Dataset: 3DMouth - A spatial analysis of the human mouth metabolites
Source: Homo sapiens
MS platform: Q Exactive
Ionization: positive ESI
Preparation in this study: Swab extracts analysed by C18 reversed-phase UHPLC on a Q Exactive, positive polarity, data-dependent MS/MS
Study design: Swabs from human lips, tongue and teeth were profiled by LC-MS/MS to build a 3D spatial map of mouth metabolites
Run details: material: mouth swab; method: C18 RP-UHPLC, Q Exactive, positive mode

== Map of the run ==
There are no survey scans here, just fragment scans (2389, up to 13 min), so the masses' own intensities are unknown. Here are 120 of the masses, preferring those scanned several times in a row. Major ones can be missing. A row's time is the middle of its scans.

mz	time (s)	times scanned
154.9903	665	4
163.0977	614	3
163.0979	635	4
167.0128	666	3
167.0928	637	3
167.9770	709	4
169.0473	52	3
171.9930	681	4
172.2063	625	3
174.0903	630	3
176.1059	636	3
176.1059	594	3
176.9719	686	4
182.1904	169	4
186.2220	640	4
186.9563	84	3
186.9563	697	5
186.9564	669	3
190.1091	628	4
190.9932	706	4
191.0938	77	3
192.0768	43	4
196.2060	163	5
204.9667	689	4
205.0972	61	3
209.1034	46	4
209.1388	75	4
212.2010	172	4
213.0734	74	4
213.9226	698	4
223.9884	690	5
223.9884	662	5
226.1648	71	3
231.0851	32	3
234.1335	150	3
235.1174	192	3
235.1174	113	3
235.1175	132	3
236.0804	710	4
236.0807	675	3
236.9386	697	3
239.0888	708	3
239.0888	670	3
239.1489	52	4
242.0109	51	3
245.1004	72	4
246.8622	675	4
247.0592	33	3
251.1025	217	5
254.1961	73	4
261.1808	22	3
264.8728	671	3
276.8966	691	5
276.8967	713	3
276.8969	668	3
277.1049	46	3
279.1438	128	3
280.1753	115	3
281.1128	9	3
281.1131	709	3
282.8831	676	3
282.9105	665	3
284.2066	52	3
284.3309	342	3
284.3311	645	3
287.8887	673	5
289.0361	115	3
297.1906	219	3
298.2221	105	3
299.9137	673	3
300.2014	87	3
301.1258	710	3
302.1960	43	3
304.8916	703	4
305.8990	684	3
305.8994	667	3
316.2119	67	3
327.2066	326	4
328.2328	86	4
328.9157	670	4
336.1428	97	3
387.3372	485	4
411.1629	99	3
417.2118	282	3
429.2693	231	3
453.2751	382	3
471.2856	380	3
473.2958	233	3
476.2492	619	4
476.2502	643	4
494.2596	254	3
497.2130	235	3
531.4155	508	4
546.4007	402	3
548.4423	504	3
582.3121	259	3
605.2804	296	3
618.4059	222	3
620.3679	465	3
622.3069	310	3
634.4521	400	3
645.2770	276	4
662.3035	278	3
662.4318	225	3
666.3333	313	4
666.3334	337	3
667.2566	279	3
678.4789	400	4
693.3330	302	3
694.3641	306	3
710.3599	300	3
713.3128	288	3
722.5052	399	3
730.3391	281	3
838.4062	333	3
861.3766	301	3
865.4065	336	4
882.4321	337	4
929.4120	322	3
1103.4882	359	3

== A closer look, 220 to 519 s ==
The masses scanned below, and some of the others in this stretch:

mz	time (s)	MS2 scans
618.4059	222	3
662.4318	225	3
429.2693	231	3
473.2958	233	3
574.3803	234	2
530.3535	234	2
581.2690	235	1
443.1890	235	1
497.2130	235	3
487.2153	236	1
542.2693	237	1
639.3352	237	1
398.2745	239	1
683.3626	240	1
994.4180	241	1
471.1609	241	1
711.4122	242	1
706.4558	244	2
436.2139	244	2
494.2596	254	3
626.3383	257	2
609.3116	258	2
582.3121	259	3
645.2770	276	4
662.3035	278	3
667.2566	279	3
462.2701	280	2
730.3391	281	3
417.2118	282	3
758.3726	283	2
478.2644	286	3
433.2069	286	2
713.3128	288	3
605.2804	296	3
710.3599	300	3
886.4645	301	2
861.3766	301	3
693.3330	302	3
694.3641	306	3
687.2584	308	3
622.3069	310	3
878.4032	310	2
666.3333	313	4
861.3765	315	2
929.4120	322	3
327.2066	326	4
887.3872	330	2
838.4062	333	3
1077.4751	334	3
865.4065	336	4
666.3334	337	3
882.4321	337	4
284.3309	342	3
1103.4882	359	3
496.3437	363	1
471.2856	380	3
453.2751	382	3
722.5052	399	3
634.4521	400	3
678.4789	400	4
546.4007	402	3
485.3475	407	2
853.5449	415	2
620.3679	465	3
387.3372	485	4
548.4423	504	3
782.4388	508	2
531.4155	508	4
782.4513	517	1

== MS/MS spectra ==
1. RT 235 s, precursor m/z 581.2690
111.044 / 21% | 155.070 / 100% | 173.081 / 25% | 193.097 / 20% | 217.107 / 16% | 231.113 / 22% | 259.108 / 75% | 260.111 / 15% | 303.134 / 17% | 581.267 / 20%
Formula candidates: C28H41N2O11+, score 0.21.

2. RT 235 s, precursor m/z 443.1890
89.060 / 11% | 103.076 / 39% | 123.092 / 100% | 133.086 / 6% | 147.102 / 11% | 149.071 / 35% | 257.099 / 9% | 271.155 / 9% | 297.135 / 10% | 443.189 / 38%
Ion formula C19H32NaO10+; adduct and structure open. Another ion of the same compound would help confirm this. Some main peaks are unassigned, so the spectrum may be mixed.

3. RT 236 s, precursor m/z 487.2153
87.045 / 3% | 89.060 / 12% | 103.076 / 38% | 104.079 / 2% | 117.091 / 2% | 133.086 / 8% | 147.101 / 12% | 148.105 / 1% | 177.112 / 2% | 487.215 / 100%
Ion C21H36NaO11+, likely [M+Na]+ of C21H36O11; structure open. Another ion of the same compound would help confirm this.
Assigned peaks:
87.045: C4H7O2+
89.060: C4H9O2+
103.076: C5H11O2+
117.091: C6H13O2+
147.101: C7H15O3+
177.112: C8H17O4+
487.215: C21H36NaO11+ precursor

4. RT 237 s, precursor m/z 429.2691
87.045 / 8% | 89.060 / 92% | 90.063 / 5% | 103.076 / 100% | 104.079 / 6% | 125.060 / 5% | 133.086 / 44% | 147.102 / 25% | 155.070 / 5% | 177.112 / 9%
Likely nonaethylene glycol monomethyl ether, COCCOCCOCCOCCOCCOCCOCCOCCOCCO (C19H40O10, [M+H]+). Class: Organooxygen compounds.
Assigned peaks:
87.045: C4H7O2+
89.060: C4H9O2+
103.076: C5H11O2+ from *CCOCCOC
125.060: C7H9O2+
147.102: C7H15O3+ from *CCOCCOCCOC
177.112: C8H17O4+
Structure candidates for C19H40O10 [M+H]+, most likely first:
nonaethylene glycol monomethyl ether, COCCOCCOCCOCCOCCOCCOCCOCCOCCO: 0.76
other: 0.24

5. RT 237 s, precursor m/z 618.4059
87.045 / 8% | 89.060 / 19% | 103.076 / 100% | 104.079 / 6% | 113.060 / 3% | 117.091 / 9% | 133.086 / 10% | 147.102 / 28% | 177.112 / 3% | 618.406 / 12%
[M+NH4]+ of C28H56O13; best candidate, uncertain: C=CCOCCOCCOCCOCCOCCOCCOCCOCCOCCOCCOCCOCCOC. Class: Organooxygen compounds.
Assigned peaks:
87.045: C4H7O2+
89.060: C4H9O2+
103.076: C5H11O2+
117.091: C6H13O2+
147.102: C7H15O3+
618.406: C28H60NO13+ precursor
Structure candidates for C28H56O13 [M+NH4]+, most likely first:
C=CCOCCOCCOCCOCCOCCOCCOCCOCCOCCOCCOCCOCCOC: 0.57
COCCOCCOCCOCCOCCOCCOCCOCCOCCOCCOCCOC1CCCCO1: 0.05
C=COCCCOCCOCCOCCOCCOCCOCCOCCOCCOCCOCCOCCOC: 0.03
other: 0.35

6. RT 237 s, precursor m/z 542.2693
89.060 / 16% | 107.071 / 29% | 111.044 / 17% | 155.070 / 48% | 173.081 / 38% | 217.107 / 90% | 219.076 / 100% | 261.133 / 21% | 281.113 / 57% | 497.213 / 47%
Mass differences fit C2H7N to 497.213. By mass alone: 89.060 C4H9O2+. Commonly read as 89.060 (polyethylene glycol unit), though other structures fit.

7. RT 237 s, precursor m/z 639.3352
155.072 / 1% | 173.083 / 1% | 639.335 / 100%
[M+K]+ of C28H56O13; best candidate, uncertain: C=CCOCCOCCOCCOCCOCCOCCOCCOCCOCCOCCOCCOCCOC. Class: Organooxygen compounds. Another ion of the same compound would help confirm this.

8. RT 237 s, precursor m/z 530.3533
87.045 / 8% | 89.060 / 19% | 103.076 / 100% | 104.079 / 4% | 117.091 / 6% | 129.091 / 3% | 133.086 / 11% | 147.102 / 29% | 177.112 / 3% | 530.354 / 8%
[M+NH4]+ of C24H48O11; best candidate, uncertain: C=CCOCCOCCOCCOCCOCCOCCOCCOCCOCCOCCOC. Class: Organooxygen compounds.
Assigned peaks:
87.045: C4H7O2+
89.060: C4H9O2+
103.076: C5H11O2+
117.091: C6H13O2+
147.102: C7H15O3+
530.354: C24H52NO11+ precursor
Structure candidates for C24H48O11 [M+NH4]+, most likely first:
C=CCOCCOCCOCCOCCOCCOCCOCCOCCOCCOCCOC: 0.55
C=COCCCOCCOCCOCCOCCOCCOCCOCCOCCOCCOC: 0.03
other: 0.42

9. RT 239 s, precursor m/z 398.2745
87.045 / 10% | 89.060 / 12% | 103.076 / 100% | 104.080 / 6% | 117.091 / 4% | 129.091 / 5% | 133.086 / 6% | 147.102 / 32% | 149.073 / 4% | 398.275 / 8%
[M+NH4]+ of C18H36O8; best candidate, uncertain: C=CCOCCOCCOCCOCCOCCOCCOCCOC. Class: Organooxygen compounds.
Assigned peaks:
87.045: C4H7O2+
89.060: C4H9O2+
103.076: C5H11O2+
117.091: C6H13O2+
129.091: C7H13O2+
147.102: C7H15O3+
398.275: C18H40NO8+ precursor
Structure candidates for C18H36O8 [M+NH4]+, most likely first:
C=CCOCCOCCOCCOCCOCCOCCOCCOC: 0.68
other: 0.32

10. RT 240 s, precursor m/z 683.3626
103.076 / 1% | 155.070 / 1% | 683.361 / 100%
Ion C30H60KO14+, likely [M+K]+ of C30H60O14; structure open. Another ion of the same compound would help confirm this.
Assigned peaks:
103.076: C5H11O2+
683.361: C30H60KO14+ precursor

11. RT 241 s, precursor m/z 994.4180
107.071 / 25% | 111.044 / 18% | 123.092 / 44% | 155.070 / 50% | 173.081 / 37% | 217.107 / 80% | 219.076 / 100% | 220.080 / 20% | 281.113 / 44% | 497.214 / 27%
No confident match or formula.

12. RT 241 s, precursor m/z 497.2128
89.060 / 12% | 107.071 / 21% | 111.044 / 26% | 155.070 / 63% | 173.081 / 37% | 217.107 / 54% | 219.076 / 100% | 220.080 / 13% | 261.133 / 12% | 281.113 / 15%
Likely magnesium adduct ion: MgC17H37N4O9S+.

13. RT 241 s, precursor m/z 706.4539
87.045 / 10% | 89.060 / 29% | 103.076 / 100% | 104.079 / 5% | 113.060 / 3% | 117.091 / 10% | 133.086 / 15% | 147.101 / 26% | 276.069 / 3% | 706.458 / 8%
Tentative composition C32H68NO15+.
Assigned peaks:
87.045: C4H7O2+
89.060: C4H9O2+
103.076: C5H11O2+
117.091: C6H13O2+
147.101: C7H15O3+
706.458: C32H68NO15+ precursor

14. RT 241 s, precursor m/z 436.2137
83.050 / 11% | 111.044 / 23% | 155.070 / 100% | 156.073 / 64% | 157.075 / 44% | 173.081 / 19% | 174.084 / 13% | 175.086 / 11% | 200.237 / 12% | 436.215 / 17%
Likely magnesium adduct ion: MgC16H34N3O9+.

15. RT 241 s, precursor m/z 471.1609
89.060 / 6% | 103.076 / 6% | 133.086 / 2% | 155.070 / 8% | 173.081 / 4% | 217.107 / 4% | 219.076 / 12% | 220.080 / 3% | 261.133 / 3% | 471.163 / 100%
By mass alone: 89.060 C4H9O2+. Commonly read as 89.060 (polyethylene glycol unit), though other structures fit. Formula candidates: C20H27N2O11+, score 0.08.

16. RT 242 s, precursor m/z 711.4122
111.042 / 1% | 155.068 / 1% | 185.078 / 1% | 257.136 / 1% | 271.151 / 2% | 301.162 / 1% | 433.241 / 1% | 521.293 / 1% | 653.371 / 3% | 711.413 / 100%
Tentative composition C32H64NaO15+.
Assigned peaks:
111.042: C4H8NaO2+
185.078: C7H14NaO4+
433.241: C19H38NaO9+
521.293: C23H46NaO11+ (C9H18O4 lost)
711.413: C32H64NaO15+ precursor
Structure candidates for C32H64O15 [M+Na]+, most likely first:
C=CCOCCOCCOCCOCCOCCOCCOCCOCCOCCOCCOCCOCCOCCOCCOC: 0.23
other: 0.77

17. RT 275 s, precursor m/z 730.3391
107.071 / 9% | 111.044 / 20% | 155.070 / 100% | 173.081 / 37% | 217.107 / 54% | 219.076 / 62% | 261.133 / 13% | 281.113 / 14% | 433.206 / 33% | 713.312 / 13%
Mass differences fit NH3 to 713.312. Formula candidates: C40H48N3O10+, score 0.43.

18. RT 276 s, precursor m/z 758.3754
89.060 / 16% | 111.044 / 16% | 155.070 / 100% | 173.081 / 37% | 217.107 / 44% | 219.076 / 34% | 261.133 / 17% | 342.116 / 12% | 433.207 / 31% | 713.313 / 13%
Mass differences fit C2H7N to 713.313. By mass alone: 89.060 C4H9O2+. Commonly read as 89.060 (polyethylene glycol unit), though other structures fit. Formula candidates: C40H56NO13+, score 0.15.

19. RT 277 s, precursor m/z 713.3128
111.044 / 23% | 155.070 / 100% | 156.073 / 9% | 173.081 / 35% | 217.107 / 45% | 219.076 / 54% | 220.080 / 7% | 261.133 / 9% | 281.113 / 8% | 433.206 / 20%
No annotation.

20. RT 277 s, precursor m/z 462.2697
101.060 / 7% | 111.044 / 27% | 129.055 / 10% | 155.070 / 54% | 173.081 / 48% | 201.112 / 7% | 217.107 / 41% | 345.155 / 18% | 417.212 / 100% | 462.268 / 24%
Mass differences fit C2H7N to 417.212. Formula candidates: C22H40NO9+, score 0.22.

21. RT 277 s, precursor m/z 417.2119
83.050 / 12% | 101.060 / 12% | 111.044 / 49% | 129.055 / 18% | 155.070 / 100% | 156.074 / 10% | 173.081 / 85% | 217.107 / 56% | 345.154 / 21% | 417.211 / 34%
Ion C20H33O9+, likely [M+H]+ of C20H32O9; structure open.
Assigned peaks:
83.050: C5H7O+
101.060: C5H9O2+
111.044: C6H7O2+
129.055: C6H9O3+
345.154: C16H25O8+ (C4H8O lost)
417.211: C20H33O9+ precursor
Structure candidates for C20H32O9 [M+H]+, most likely first:
O=C1CCCCC(=O)OCCOCCOC(=O)CCCCC(=O)OCCCCO1 (in silico): 0.12
CC1CCOC(=O)CCCCC(=O)OCCOCCOC(=O)CCCCC(=O)O1 (in silico): 0.03
other: 0.85

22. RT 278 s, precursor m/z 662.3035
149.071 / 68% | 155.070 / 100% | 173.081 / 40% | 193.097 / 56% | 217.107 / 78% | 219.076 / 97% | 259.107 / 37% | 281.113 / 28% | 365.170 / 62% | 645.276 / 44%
Tentative composition C31H44N5O11+.
Assigned peaks:
149.071: C8H9N2O+
193.097: C10H13N2O2+
219.076: C11H11N2O3+
259.107: C14H15N2O3+
645.276: C31H41N4O11+ (NH3 lost)

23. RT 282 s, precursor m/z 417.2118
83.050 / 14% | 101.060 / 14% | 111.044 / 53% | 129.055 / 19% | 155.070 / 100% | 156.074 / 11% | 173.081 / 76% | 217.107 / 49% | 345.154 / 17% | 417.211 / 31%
Ion C20H33O9+, likely [M+H]+ of C20H32O9; structure open.
Assigned peaks:
83.050: C5H7O+
101.060: C5H9O2+
111.044: C6H7O2+
129.055: C6H9O3+
345.154: C16H25O8+ (C4H8O lost)
417.211: C20H33O9+ precursor
Structure candidates for C20H32O9 [M+H]+, most likely first:
O=C1CCCCC(=O)OCCOCCOC(=O)CCCCC(=O)OCCCCO1 (in silico): 0.12
CC1CCOC(=O)CCCCC(=O)OCCOCCOC(=O)CCCCC(=O)O1 (in silico): 0.03
other: 0.85

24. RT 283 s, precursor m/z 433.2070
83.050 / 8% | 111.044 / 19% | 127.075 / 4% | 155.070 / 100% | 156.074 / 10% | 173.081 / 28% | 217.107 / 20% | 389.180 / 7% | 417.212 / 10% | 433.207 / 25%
[M+H]+ of C20H32O10; best candidate, uncertain: 1,4,7,14,17,20-hexaoxacyclohexacosane-8,13,21,26-tetrone, O=C1CCCCC(=O)OCCOCCOC(=O)CCCCC(=O)OCCOCCO1. Class: Carboxylic acids and derivatives.
Assigned peaks:
83.050: C5H7O+
111.044: C6H7O2+
127.075: C7H11O2+
389.180: C18H29O9+ (C2H4O lost)
433.207: C20H33O10+ precursor
Structure candidates for C20H32O10 [M+H]+, most likely first:
1,4,7,14,17,20-hexaoxacyclohexacosane-8,13,21,26-tetrone, O=C1CCCCC(=O)OCCOCCOC(=O)CCCCC(=O)OCCOCCO1: 0.67
other: 0.33

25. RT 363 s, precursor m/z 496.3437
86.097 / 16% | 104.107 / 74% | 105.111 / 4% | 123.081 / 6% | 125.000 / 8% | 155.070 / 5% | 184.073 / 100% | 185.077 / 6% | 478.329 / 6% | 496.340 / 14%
LPC 16:0, C24H51NO7P, [M]+ (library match). Branching and the place of the chain on the backbone are not determined. (lysophosphatidylcholine).
Assigned peaks:
86.097: C5H12N+
104.107: C5H14NO+
125.000: C2H6O4P+
184.073: C5H15NO4P+
478.329: C24H49NO6P+ (H2O lost)
496.340: C24H51NO7P+ precursor

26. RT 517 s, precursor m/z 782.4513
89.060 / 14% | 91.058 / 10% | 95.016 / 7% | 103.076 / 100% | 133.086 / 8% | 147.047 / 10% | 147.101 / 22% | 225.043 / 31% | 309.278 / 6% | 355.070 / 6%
By mass alone: 89.060 C4H9O2+.

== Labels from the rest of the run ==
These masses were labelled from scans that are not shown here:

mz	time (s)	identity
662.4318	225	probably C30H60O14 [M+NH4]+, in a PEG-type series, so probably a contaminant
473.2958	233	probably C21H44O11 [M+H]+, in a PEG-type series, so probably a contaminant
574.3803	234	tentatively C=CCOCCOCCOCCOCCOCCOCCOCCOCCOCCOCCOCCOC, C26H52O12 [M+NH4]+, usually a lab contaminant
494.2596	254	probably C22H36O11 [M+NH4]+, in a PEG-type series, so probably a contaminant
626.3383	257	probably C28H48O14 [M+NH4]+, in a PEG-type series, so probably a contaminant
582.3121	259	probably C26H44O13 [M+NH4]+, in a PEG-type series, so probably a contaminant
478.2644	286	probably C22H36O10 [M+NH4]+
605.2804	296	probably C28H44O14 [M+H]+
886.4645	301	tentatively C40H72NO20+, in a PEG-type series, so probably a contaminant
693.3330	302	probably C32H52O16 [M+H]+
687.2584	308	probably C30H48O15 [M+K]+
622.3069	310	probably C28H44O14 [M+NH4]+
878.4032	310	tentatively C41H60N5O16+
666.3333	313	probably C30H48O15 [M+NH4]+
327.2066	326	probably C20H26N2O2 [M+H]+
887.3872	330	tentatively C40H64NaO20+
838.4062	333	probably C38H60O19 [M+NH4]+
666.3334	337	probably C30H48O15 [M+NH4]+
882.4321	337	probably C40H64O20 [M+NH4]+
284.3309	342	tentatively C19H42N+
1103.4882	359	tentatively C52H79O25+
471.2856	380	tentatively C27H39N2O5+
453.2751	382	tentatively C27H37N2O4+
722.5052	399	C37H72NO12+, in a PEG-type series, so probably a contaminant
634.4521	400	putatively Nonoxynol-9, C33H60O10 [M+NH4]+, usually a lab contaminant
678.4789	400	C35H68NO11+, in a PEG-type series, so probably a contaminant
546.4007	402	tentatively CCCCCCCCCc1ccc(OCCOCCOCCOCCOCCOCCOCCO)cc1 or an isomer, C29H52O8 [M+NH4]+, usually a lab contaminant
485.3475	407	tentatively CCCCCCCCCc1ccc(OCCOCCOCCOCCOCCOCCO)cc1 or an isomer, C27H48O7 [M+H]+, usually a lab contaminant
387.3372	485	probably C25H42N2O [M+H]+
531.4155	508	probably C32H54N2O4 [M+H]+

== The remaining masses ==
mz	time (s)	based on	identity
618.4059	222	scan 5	tentatively C=CCOCCOCCOCCOCCOCCOCCOCCOCCOCCOCCOCCOCCOC, C28H56O13 [M+NH4]+, usually a lab contaminant
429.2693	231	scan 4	likely nonaethylene glycol monomethyl ether, C19H40O10 [M+H]+, usually a lab contaminant
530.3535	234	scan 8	tentatively C=CCOCCOCCOCCOCCOCCOCCOCCOCCOCCOCCOC, C24H48O11 [M+NH4]+, usually a lab contaminant
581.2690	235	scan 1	unknown
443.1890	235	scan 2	probably C19H32NaO10+ (the spectrum may be mixed)
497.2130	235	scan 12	probably a magnesium adduct ion
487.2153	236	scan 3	probably C21H36O11 [M+Na]+
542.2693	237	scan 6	unknown
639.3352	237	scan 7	tentatively C=CCOCCOCCOCCOCCOCCOCCOCCOCCOCCOCCOCCOCCOC, C28H56O13 [M+K]+, usually a lab contaminant
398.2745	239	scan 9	tentatively C=CCOCCOCCOCCOCCOCCOCCOCCOC, C18H36O8 [M+NH4]+, usually a lab contaminant
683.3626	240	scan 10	probably C30H60O14 [M+K]+, in a PEG-type series, so probably a contaminant
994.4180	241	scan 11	unknown
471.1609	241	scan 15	unknown
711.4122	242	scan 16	tentatively C32H64NaO15+
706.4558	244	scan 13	tentatively C32H68NO15+, in a PEG-type series, so probably a contaminant
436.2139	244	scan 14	probably a magnesium adduct ion
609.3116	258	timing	probably [M+H]+ of the molecule that gives 626.3383 (C28H48O14), in a PEG-type series, so probably a contaminant
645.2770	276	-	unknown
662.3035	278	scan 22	tentatively C31H44N5O11+
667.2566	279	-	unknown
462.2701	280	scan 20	unknown
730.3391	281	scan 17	unknown
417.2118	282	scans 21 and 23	probably C20H32O9 [M+H]+
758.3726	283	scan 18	unknown
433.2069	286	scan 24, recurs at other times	tentatively 1,4,7,14,17,20-hexaoxacyclohexacosane-8,13,21,26-tetrone, C20H32O10 [M+H]+, usually a lab contaminant (perhaps background, or a peak's tail)
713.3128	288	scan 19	unknown
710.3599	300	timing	probably [M+NH4]+ of the molecule that gives 693.3330 (C32H52O16)
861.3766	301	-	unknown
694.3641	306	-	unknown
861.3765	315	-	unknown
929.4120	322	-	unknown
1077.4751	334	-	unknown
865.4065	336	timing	probably [M+H]+ of the molecule that gives 882.4321 (C40H64O20)
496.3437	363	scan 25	putatively LPC 16:0, C24H51NO7P [M]+
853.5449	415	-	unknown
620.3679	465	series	probably an ethoxylated polymer, in a series 44.026 Da apart in neutral mass
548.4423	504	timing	probably [M+NH4]+ of the molecule that gives 531.4155 (C32H54N2O4)
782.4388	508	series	probably an ethoxylated polymer, in a series 44.026 Da apart in neutral mass
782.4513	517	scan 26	unknown

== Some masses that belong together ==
- At 257 s, 2 masses probably come from one molecule, C28H48O14, in a PEG-type series, so probably a contaminant: 626.3383 [M+NH4]+ and 609.3116 [M+H]+.
- At 302 s, 2 masses probably come from one molecule, C32H52O16: 693.3330 [M+H]+ and 710.3599 [M+NH4]+.
- At 337 s, 2 masses probably come from one molecule, C40H64O20: 882.4321 [M+NH4]+ and 865.4065 [M+H]+.
- At 508 s, 2 masses probably come from one molecule, C32H54N2O4: 531.4155 [M+H]+ and 548.4423 [M+NH4]+.